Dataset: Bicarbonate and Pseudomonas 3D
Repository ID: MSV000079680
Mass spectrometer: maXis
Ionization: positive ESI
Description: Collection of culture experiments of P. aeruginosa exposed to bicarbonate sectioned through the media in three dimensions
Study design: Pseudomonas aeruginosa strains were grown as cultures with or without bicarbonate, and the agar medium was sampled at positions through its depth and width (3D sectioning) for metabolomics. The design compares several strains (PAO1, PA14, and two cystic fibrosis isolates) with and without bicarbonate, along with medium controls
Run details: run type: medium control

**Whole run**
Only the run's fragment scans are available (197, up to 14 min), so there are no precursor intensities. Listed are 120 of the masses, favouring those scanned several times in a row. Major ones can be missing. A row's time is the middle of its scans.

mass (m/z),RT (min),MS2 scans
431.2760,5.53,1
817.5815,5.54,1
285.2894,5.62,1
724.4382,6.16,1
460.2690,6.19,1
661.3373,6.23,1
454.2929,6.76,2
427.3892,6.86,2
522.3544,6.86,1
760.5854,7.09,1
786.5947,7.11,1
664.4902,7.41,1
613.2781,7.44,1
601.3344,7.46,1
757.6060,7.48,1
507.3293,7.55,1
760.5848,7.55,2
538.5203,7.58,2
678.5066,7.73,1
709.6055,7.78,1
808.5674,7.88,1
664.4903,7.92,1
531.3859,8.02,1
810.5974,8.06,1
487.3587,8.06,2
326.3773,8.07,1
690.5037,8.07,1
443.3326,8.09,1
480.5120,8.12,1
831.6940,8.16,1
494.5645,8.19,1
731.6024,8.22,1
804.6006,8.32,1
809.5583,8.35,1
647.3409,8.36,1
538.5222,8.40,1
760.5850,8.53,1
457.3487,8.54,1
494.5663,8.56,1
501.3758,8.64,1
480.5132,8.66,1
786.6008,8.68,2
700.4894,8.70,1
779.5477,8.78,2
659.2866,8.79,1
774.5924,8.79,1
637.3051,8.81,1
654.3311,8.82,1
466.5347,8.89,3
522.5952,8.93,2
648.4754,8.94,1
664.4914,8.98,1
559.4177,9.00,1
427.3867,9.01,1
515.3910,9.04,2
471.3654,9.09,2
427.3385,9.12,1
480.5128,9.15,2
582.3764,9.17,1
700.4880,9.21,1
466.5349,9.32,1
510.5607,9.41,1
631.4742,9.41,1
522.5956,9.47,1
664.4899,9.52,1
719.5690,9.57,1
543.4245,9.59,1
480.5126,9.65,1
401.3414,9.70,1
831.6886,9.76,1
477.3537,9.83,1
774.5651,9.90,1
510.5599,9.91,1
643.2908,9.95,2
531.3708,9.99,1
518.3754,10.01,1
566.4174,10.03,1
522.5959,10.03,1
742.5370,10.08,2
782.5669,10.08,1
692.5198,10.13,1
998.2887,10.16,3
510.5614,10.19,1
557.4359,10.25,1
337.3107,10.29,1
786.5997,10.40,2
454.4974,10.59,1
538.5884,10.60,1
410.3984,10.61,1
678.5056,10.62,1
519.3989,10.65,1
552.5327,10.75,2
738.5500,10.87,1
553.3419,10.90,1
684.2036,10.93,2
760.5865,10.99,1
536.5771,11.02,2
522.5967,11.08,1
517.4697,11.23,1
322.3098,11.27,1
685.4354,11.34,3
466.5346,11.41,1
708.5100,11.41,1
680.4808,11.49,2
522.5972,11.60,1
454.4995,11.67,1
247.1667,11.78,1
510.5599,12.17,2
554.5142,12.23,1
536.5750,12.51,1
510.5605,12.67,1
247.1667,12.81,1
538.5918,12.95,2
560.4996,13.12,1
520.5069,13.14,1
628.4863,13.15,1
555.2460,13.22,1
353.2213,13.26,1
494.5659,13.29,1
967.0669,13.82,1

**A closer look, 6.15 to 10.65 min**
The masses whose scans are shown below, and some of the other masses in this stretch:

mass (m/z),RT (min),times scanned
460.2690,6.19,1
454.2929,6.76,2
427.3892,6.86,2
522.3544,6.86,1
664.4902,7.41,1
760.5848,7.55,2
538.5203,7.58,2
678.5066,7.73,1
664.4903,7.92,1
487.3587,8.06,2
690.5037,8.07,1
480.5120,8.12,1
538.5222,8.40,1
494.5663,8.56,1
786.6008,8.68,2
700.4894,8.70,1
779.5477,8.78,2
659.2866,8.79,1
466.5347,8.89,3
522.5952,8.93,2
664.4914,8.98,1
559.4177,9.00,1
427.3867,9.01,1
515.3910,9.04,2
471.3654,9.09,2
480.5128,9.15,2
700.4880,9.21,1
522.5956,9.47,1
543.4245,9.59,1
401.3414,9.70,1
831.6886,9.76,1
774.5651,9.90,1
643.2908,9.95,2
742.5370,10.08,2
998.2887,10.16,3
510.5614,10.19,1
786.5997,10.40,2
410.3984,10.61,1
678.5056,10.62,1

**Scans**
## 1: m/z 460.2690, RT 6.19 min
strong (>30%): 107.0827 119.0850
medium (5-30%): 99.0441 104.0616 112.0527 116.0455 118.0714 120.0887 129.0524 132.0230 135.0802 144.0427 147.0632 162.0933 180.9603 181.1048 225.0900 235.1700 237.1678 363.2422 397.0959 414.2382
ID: By mass alone: 119.0850 C9H11+. No formula scored well. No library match.

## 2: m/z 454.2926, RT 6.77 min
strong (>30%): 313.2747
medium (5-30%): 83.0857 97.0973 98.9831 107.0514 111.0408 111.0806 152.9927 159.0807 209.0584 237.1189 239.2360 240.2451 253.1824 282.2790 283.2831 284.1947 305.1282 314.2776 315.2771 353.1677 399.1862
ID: Ion formula C21H45NO7P+; adduct and structure open.
Assigned peaks:
  313.2747 C19H37O3+
  282.2790 C18H36NO+
  239.2360 C16H31O+
  159.0807 C11H11O+
  111.0806 C7H11O+
  98.9831 H4O4P+
  83.0857 C6H11+

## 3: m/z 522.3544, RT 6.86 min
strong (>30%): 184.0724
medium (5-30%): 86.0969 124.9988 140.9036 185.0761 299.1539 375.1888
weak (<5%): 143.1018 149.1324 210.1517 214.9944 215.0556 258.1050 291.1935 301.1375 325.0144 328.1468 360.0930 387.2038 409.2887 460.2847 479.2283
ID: Ion formula C26H53NO7P+; adduct and structure open.
Assigned peaks:
  460.2847 C23H43NO6P+
  409.2887 C24H42O3P+
  184.0724 C5H15NO4P+
  149.1324 C11H17+
  124.9988 C2H6O4P+
  86.0969 C5H12N+

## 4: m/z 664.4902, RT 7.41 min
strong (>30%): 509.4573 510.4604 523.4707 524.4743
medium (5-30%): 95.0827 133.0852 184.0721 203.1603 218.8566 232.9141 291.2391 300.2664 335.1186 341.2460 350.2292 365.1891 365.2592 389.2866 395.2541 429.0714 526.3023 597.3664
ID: Tentative composition C35H71NO8P+. Likely class: Glycerophospholipids.
Assigned peaks:
  523.4707 C33H63O4+
  509.4573 C32H61O4+
  395.2541 C19H40O6P+
  300.2664 C21H34N+
  184.0721 C5H15NO4P+

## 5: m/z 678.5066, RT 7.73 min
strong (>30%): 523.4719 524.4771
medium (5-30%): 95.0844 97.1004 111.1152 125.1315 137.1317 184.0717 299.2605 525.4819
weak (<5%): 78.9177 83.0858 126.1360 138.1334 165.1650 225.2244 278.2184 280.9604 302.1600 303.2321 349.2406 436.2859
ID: Ion formula C36H73NO8P+; adduct and structure open. Likely class: Glycerophospholipids.
Assigned peaks:
  523.4719 C33H63O4+
  303.2321 C20H31O2+
  184.0717 C5H15NO4P+
  137.1317 C10H17+
  125.1315 C9H17+
  97.1004 C7H13+
  95.0844 C7H11+
  83.0858 C6H11+

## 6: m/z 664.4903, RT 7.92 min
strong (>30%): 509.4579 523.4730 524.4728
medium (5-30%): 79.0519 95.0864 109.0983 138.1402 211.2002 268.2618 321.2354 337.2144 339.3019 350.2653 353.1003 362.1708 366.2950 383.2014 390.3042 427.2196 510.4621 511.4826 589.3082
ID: phosphatidylethanolamine; PE 30:0; C35H70NO8P; [M+H]+.
Assigned peaks:
  523.4730 C33H63O4+
  509.4579 C32H61O4+
  362.1708 C16H29NO6P+
  339.3019 C25H39+
  268.2618 C17H34NO+
  95.0864 C7H11+

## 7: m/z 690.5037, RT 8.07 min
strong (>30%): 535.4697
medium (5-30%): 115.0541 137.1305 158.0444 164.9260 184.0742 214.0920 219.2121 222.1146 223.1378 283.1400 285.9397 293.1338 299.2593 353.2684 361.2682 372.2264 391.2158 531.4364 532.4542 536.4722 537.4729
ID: Tentative composition C37H73NO8P+.
Assigned peaks:
  535.4697 C34H63O4+
  531.4364 C34H59O4+
  353.2684 C21H37O4+
  299.2593 C18H35O3+
  219.2121 C16H27+
  158.0444 C6H8NO4+
  115.0541 C9H7+

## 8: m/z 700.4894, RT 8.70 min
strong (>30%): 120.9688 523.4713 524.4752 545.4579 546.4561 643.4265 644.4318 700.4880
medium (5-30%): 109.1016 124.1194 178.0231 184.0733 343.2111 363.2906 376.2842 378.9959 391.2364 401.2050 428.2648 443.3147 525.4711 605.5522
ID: A weak lead: PE 31:0, C36H72NO8P, [M+Na]+.
Assigned peaks:
  700.4880 precursor
  643.4265 C33H65NaO8P+ (C3H7N lost)
  545.4579 C35H61O4+
  443.3147 C21H48O7P+
  401.2050 C18H35NaO6P+
  363.2906 C23H39O3+
  178.0231 C3H10NNaO4P+
  120.9688 C2H2O4P+
  109.1016 C8H13+

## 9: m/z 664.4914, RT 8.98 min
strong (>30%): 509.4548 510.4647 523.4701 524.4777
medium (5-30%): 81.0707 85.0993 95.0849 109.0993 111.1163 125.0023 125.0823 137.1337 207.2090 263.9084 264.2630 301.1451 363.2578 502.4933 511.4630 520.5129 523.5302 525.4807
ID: PE 30:0, C35H70NO8P, [M+H]+; phosphatidylethanolamine by its class-specific fragments.
Assigned peaks:
  523.4701 C33H63O4+
  509.4548 C32H61O4+
  207.2090 C15H27+
  111.1163 C8H15+
  95.0849 C7H11+
  81.0707 C6H9+

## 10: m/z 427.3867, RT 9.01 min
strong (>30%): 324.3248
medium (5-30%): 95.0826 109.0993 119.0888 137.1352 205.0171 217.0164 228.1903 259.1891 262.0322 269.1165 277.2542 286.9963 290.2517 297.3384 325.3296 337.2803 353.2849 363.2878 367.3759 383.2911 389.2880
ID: Tentative composition C25H51N2O3+. Some main peaks are unassigned, so the spectrum may be mixed.

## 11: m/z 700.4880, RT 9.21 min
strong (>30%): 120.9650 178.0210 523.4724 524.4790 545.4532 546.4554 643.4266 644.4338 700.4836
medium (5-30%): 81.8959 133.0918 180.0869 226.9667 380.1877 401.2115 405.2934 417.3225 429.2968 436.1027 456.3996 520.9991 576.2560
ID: Tentative composition C36H72NNaO8P+. Likely class: Glycerophospholipids.
Assigned peaks:
  700.4836 precursor
  643.4266 C33H65NaO8P+ (C3H7N lost)
  429.2968 C20H46O7P+
  180.0869 C6H14NO5+

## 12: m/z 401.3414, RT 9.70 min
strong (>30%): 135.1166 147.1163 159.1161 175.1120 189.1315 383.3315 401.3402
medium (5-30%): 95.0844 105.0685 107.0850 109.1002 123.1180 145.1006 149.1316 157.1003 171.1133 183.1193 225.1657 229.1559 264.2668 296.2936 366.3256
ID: Ion formula C27H45O2+; adduct and structure open.
Assigned peaks:
  401.3402 precursor
  383.3315 C27H43O+ (H2O lost)
  366.3256 C27H42+•
  175.1120 C12H15O+
  159.1161 C12H15+
  157.1003 C12H13+
  149.1316 C11H17+
  147.1163 C11H15+
  145.1006 C11H13+
  135.1166 C10H15+
  109.1002 C8H13+
  107.0850 C8H11+
  105.0685 C8H9+
  95.0844 C7H11+

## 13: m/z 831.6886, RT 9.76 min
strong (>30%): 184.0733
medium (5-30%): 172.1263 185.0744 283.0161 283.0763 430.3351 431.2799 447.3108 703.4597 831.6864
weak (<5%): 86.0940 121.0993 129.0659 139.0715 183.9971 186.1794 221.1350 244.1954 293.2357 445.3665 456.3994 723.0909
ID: Tentative composition C47H96N2O7P+. A better scan would help confirm this.
Assigned peaks:
  831.6864 precursor
  184.0733 C5H15NO4P+
  139.0715 C3H11N2O4+
  129.0659 C5H9N2O2+

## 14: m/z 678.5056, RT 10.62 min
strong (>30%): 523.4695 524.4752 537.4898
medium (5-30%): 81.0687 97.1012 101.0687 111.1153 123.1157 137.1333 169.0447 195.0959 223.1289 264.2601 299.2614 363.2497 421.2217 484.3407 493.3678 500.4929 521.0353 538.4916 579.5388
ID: Level 3: PE 31:0 | C36H72NO8P | [M+H]+.
Assigned peaks:
  537.4898 C34H65O4+
  523.4695 C33H63O4+
  493.3678 C26H54O6P+
  484.3407 C23H51NO7P+
  363.2497 C22H35O4+
  137.1333 C10H17+
  123.1157 C9H15+
  97.1012 C7H13+
  81.0687 C6H9+

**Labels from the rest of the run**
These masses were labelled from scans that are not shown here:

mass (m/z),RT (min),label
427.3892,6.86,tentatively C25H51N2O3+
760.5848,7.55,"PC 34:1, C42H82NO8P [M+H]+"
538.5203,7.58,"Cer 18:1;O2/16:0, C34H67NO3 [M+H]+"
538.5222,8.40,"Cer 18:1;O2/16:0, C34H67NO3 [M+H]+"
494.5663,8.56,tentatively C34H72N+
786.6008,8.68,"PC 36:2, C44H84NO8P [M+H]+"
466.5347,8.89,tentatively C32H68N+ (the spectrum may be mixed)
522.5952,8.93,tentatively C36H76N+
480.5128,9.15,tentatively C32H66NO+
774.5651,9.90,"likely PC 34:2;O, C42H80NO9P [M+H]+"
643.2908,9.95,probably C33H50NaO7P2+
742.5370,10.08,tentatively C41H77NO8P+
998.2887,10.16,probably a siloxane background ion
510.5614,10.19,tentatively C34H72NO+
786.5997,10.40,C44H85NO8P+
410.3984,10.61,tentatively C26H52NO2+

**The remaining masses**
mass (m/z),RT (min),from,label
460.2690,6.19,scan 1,no label
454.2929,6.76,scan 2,C21H45NO7P+
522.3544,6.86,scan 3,C26H53NO7P+
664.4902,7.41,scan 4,tentatively C35H71NO8P+
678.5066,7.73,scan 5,C36H73NO8P+
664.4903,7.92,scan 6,"PE 30:0, C35H70NO8P [M+H]+"
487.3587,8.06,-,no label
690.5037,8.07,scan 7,tentatively C37H73NO8P+
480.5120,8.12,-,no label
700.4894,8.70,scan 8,"tentatively PE 31:0, C36H72NO8P [M+Na]+"
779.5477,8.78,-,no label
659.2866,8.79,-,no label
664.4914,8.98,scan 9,"PE 30:0, C35H70NO8P [M+H]+"
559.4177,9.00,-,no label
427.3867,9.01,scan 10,tentatively C25H51N2O3+ (the spectrum may be mixed)
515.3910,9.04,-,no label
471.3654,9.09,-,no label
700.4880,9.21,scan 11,tentatively C36H72NNaO8P+
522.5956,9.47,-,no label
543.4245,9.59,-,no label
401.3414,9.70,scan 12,C27H45O2+
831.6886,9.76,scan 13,tentatively C47H96N2O7P+
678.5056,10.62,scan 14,"PE 31:0, C36H72NO8P [M+H]+"